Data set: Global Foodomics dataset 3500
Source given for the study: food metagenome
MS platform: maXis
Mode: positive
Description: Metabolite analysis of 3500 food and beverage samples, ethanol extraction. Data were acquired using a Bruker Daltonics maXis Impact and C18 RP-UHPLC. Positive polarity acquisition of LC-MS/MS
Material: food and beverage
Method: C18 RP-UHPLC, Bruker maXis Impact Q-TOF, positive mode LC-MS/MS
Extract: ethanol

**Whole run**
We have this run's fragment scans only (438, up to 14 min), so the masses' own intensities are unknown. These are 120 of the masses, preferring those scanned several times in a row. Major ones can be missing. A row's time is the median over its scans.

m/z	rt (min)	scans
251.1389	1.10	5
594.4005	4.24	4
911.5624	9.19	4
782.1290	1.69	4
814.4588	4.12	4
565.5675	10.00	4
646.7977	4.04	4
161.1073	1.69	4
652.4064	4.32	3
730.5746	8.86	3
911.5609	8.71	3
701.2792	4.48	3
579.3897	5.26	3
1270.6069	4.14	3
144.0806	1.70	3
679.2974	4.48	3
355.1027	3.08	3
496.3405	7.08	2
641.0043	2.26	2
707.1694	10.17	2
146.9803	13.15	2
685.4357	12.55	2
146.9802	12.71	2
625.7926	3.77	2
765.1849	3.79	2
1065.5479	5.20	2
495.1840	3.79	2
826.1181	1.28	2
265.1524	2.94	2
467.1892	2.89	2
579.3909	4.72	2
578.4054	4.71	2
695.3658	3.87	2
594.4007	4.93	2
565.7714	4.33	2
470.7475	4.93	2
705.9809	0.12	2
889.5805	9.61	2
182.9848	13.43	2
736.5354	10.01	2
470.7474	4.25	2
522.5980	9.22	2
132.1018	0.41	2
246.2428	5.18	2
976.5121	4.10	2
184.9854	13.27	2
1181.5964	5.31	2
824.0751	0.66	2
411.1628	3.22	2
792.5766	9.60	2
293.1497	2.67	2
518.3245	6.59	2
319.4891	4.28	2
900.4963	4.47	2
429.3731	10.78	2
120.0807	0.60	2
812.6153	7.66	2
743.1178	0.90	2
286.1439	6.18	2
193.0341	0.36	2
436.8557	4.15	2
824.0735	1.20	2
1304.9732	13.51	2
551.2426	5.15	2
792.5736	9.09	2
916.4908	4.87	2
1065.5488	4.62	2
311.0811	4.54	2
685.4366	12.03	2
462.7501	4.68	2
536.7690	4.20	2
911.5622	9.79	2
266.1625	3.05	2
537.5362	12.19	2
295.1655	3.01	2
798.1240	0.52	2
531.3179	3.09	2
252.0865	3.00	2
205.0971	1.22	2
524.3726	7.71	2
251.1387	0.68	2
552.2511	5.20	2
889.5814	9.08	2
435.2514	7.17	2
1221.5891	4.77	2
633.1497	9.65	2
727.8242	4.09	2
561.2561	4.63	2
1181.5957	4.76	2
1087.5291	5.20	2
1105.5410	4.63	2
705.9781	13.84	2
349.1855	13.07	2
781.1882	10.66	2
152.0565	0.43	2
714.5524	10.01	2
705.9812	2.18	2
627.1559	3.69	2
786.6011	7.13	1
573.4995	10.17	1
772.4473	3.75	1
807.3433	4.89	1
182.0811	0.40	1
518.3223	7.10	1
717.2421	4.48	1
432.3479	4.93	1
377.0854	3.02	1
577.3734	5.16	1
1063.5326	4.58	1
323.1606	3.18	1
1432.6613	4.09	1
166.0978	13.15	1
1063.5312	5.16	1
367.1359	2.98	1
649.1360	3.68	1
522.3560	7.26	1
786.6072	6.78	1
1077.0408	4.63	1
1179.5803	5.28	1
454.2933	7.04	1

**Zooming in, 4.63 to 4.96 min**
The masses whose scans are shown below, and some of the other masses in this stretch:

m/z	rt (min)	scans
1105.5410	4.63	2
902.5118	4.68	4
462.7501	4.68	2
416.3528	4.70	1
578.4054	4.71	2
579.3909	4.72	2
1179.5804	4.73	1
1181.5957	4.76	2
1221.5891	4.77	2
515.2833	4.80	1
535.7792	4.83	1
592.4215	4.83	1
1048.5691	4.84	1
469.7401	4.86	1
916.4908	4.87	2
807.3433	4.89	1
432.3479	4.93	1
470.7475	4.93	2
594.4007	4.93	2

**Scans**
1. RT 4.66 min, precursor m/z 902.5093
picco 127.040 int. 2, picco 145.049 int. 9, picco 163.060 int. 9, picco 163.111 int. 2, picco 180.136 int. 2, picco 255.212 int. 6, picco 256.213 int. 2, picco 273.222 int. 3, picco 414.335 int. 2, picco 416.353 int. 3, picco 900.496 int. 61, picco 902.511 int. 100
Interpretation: Best ion formula, uncertain: C45H76NO17+.

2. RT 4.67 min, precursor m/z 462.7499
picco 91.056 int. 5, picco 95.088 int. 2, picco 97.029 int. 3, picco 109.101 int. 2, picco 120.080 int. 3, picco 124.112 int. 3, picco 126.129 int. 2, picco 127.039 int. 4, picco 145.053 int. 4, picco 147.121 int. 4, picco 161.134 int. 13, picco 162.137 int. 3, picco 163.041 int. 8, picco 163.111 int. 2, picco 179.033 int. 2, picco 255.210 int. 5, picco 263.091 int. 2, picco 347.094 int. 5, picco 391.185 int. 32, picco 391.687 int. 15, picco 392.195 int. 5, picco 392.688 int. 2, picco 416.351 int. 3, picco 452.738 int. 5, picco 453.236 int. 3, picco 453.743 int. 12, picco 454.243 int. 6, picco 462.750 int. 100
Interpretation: Small ions: 124.112 C8H14N+, 120.080 C8H10N+, 109.101 C8H13+.

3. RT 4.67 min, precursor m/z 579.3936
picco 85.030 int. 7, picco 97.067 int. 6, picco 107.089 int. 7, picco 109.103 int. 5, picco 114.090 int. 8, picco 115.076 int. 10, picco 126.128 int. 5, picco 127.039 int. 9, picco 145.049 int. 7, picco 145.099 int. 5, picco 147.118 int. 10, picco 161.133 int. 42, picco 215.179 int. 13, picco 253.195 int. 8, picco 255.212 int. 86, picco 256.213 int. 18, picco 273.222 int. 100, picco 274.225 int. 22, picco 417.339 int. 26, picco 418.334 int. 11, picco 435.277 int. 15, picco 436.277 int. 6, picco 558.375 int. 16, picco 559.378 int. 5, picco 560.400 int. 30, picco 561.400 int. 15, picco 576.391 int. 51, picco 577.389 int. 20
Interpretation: Losses from the precursor: C6H10O5 to 417.339. Small ions: 161.133 C12H17+, 127.039 C6H7O3+.

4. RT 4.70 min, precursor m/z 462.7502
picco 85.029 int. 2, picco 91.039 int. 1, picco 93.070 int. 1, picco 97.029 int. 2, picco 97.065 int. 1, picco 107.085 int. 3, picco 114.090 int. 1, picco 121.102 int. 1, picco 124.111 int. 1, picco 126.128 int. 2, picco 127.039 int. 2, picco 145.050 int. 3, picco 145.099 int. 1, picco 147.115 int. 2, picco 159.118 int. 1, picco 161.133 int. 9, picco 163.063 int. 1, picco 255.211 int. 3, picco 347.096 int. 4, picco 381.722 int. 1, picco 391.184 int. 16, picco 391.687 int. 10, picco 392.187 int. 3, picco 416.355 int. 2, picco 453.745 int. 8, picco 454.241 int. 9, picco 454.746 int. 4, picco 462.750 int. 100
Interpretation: Small ions: 161.133 C12H17+, 127.039 C6H7O3+, 126.128 C8H16N+, 124.111 C8H14N+, 107.085 C8H11+, 97.065 C6H9O+, 97.029 C5H5O2+, 93.070 C7H9+, 91.039 C3H7O3+, 85.029 C4H5O2+.

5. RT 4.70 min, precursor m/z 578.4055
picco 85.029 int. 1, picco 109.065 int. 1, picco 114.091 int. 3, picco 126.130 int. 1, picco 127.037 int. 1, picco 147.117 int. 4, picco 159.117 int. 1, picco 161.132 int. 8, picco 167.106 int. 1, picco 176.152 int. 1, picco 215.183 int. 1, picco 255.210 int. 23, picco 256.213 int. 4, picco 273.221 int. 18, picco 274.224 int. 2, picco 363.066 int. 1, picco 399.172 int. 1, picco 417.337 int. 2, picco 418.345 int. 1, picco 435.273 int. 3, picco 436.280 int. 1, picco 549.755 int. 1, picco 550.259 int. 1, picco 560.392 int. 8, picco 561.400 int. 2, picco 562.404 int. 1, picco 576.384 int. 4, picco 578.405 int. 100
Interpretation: Ion C33H56NO7+, likely [M+H]+ of C33H55NO7; structure open.
Chance of each structure for C33H55NO7 [M+H]+: CC1CCC2(NC1)OC1CC3C4CCC5CC(OC6OC(CO)C(O)C(O)C6O)CCC5(C)C4CCC3(C)C1C2C (0.47) | something else (0.53)
Assigned peaks: 578.405 precursor | 560.392 C33H54NO6+ (loss of H2O) | 435.273 C25H39O6+ | 418.345 C30H44N+ | 417.337 C27H45O3+ | 273.221 C19H29O+ | 255.210 C19H27+ | 167.106 C10H15O2+ | 161.132 C12H17+ | 159.117 C12H15+ | 147.117 C11H15+ | 114.091 C6H12NO+ | 109.065 C7H9O+ | 85.029 C4H5O2+

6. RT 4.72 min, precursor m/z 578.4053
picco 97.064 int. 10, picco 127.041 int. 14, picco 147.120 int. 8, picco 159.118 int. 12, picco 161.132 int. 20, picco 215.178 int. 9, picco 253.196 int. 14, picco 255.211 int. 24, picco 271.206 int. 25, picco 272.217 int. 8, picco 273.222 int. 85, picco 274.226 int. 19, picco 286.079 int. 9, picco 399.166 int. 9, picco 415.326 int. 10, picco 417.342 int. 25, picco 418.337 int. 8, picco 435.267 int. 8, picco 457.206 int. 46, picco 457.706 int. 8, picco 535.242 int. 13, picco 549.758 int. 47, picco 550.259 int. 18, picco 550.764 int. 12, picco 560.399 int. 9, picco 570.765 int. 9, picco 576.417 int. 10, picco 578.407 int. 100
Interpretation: Best ion formula, uncertain: C33H56NO7+.

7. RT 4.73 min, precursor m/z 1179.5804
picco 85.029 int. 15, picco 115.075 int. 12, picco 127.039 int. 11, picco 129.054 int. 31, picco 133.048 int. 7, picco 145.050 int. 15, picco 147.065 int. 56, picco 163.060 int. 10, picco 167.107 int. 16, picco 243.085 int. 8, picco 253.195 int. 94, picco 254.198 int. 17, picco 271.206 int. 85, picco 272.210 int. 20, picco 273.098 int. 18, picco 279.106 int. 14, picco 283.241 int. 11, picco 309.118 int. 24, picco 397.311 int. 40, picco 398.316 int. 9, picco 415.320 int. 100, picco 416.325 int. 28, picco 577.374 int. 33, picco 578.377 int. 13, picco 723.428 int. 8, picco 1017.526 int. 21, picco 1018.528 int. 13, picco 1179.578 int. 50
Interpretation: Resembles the [M+H-H2O]+ spectrum of Protodeltonin (CC(CCC1(O)OC2CC3C4CC=C5CC(OC6OC(CO)C(OC7OC(CO)C(O)C(O)C7O)C(O)C6OC6OC(C)C(O)C(O)C6O)CCC5(C)C4CCC3(C)C2C1C)COC1OC(CO)C(O)C(O)C1O, m/z 1047.5371); the precursor differs by +C5H8O4. Ion formula C56H91O26+. Treat the relationship as a lead only.
Assigned peaks: 1179.578 precursor | 1018.528 C50H82O21+• | 1017.526 C50H81O21+ | 415.320 C27H43O3+ | 397.311 C27H41O2+ | 309.118 C12H21O9+ | 283.241 C21H31+ | 279.106 C11H19O8+ | 271.206 C19H27O+ | 253.195 C19H25+ | 243.085 C11H15O6+ | 167.107 C10H15O2+ | 163.060 C6H11O5+ | 147.065 C6H11O4+ | 145.050 C6H9O4+ | 129.054 C6H9O3+ | 127.039 C6H7O3+ | 115.075 C6H11O2+ | 85.029 C4H5O2+

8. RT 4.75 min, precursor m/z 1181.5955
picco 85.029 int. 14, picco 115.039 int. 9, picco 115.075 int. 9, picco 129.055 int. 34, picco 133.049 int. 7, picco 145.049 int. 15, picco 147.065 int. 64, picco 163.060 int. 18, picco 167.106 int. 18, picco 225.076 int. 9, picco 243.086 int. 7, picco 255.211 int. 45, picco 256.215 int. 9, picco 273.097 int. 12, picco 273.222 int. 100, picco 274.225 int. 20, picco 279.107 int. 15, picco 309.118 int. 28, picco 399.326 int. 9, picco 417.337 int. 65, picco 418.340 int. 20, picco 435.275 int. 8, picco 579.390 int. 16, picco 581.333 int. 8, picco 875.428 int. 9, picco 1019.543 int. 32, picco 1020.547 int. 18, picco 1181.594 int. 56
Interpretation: The ion is C56H93O26+.
Assigned peaks: 1181.594 precursor | 1020.547 C50H84O21+• | 1019.543 C50H83O21+ | 435.275 C25H39O6+ | 417.337 C27H45O3+ | 399.326 C27H43O2+ | 309.118 C12H21O9+ | 279.107 C11H19O8+ | 273.222 C19H29O+ | 273.097 C12H17O7+ | 255.211 C19H27+ | 243.086 C11H15O6+ | 225.076 C11H13O5+ | 167.106 C10H15O2+ | 163.060 C6H11O5+ | 147.065 C6H11O4+ | 145.049 C6H9O4+ | 133.049 C5H9O4+ | 129.055 C6H9O3+ | 115.075 C6H11O2+ | 115.039 C5H7O3+ | 85.029 C4H5O2+

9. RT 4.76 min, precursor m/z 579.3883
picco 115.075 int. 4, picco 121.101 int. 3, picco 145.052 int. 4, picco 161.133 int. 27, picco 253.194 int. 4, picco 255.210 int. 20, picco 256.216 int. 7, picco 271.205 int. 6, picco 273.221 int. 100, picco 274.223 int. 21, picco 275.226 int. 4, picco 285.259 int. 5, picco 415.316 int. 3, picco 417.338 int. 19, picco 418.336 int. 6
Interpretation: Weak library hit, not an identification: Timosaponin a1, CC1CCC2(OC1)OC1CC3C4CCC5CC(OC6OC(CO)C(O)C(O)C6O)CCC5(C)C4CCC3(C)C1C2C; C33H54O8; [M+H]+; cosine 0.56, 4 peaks.

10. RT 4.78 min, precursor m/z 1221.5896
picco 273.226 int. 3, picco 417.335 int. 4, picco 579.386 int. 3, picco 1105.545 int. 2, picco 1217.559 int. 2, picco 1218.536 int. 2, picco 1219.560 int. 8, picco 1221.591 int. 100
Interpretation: Best ion formula, uncertain: C56H94NaO27+.

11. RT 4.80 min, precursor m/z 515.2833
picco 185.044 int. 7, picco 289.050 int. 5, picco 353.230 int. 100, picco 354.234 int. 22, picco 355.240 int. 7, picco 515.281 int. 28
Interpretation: Ion C24H44NaO10+, likely [M+Na]+ of C24H44O10; structure open.
Assigned peaks: 515.281 precursor | 353.230 C18H34NaO5+ | 185.044 C8H9O5+

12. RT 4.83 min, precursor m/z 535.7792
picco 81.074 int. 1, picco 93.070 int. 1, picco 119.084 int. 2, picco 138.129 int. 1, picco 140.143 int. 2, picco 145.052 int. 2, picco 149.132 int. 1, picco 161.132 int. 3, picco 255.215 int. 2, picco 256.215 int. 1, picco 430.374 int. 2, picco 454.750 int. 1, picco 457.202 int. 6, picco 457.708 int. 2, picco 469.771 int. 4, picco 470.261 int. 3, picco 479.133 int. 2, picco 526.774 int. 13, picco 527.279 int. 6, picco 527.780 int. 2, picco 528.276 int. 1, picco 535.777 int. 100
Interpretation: Small ions: 161.132 C12H17+, 149.132 C11H17+, 140.143 C9H18N+, 93.070 C7H9+.

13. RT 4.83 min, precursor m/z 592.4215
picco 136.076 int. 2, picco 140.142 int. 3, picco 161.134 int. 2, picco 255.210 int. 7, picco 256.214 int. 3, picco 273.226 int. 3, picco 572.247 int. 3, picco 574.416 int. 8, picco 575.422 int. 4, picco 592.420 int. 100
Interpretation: Best ion formula, uncertain: C34H58NO7+. A better scan would help confirm this.

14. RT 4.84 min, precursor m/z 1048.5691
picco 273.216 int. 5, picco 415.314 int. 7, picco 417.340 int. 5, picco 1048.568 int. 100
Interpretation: Best ion formula, uncertain: C51H86NO21+. A better scan would help confirm this.

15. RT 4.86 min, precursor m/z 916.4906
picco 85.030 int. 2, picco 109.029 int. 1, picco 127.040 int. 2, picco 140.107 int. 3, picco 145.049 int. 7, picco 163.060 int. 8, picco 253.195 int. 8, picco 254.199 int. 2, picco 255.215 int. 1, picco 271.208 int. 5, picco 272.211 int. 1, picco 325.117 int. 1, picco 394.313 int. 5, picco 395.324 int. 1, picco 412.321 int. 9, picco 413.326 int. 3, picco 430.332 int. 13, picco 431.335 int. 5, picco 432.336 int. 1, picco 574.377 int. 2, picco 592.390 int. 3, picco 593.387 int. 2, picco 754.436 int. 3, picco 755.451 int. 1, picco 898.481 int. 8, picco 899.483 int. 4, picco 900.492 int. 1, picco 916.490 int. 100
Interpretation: Ion C45H74NO18+, likely [M+H]+ of C45H73NO18; structure open.
Chance of each structure for C45H73NO18 [M+H]+: CC1CNC2(OC3CC4C5CC=C6CC(OC7OC(CO)C(OC8OC(CO)C(O)C(O)C8OC8OC(CO)C(O)C(O)C8O)C(O)C7O)CCC6(C)C5CCC4(C)C3C2C)C(O)C1 (in silico) (0.08) | CC1CNC2(OC3CC4C5CC=C6CC(OC7OC(CO)C(O)C(OC8OC(CO)C(O)C(O)C8O)C7OC7OC(CO)C(O)C(O)C7O)CCC6(C)C5CCC4(C)C3C2C)C(O)C1 (in silico) (0.04) | something else (0.88)
Assigned peaks: 916.490 precursor | 899.483 C45H73NO17+• | 898.481 C45H72NO17+ (loss of H2O) | 754.436 C39H64NO13+ | 593.387 C30H57O11+ | 574.377 C26H56NO12+ | 430.332 C27H44NO3+ | 412.321 C27H42NO2+ | 253.195 C19H25+ | 163.060 C6H11O5+ | 145.049 C6H9O4+ | 140.107 C8H14NO+ | 109.029 C6H5O2+

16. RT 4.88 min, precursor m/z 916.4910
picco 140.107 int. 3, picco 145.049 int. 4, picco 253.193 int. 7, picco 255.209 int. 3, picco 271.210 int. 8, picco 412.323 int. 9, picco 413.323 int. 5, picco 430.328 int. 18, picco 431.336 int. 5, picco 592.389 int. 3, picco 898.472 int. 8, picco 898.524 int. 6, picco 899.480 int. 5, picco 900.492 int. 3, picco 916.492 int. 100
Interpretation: Ion C45H74NO18+, likely [M+H]+ of C45H73NO18; structure open.

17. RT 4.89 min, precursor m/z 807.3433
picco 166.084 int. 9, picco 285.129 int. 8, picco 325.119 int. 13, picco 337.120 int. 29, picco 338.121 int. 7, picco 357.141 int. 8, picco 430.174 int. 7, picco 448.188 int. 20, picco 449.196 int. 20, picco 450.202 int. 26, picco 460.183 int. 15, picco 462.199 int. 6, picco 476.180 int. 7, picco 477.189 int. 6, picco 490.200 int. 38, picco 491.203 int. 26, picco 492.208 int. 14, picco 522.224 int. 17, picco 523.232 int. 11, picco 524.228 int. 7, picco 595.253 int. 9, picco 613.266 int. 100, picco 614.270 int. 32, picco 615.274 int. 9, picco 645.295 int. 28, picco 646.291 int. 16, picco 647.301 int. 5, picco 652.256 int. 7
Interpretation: [M+H]+ of C41H50N4O13; a weak lead is C=CC1=C(C)C(Cc2[nH]c(C3c4[nH]c(Cc5[nH]c(C=O)c(C)c5CCOC5OC(CO)C(O)C(O)C5O)c(C)c4C(=O)C3C(=O)OC)c(CCC(=O)O)c2C)NC1=O or something close to it. Class: Tetrapyrroles and derivatives.
Assigned peaks: 652.256 C38H38NO9+ | 646.291 C39H40N3O6+ | 524.228 C29H34NO8+ | 492.208 C21H34NO12+ | 491.203 C24H31N2O9+ | 490.200 C32H28NO4+ | 476.180 C26H26N3O6+ | 460.183 C20H30NO11+ | 450.202 C25H28N3O5+ | 430.174 C25H24N3O4+ | 357.141 C14H21N4O7+ | 325.119 C18H17N2O4+ | 285.129 C9H21N2O8+

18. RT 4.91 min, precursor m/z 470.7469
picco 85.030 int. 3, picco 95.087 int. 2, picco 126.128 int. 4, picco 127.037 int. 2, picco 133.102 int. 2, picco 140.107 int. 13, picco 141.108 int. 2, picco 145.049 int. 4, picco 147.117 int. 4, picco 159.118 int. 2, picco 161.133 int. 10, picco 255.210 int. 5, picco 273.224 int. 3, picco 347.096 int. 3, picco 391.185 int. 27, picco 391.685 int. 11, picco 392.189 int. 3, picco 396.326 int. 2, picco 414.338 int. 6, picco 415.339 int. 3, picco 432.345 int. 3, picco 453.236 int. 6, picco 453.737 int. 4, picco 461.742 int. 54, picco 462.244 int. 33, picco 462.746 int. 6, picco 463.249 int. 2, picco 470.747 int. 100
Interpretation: Small ions: 161.133 C12H17+, 147.117 C11H15+, 140.107 C8H14NO+, 126.128 C8H16N+.

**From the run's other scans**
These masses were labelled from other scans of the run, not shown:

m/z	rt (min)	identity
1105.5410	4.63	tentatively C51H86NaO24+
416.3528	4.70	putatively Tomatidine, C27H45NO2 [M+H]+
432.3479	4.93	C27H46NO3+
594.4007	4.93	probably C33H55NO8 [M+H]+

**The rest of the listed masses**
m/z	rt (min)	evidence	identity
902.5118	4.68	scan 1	tentatively C45H76NO17+
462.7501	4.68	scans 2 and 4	no label
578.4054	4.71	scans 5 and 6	probably C33H55NO7 [M+H]+
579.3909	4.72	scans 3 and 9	no label
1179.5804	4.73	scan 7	C56H91O26+
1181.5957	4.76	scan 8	C56H93O26+
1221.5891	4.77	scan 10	tentatively C56H94NaO27+
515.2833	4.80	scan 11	probably C24H44O10 [M+Na]+
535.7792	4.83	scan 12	no label
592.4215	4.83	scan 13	tentatively C34H58NO7+
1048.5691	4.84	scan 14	tentatively C51H86NO21+
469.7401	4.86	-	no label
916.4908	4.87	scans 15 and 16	probably C45H73NO18 [M+H]+
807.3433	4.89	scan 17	tentatively C=CC1=C(C)C(Cc2[nH]c(C3c4[nH]c(Cc5[nH]c(C=O)c(C)c5CCOC5OC(CO)C(O)C(O)C5O)c(C)c4C(=O)C3C(=O)OC)c(CCC(=O)O)c2C)NC1=O or an isomer, C41H50N4O13 [M+H]+
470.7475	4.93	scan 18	no label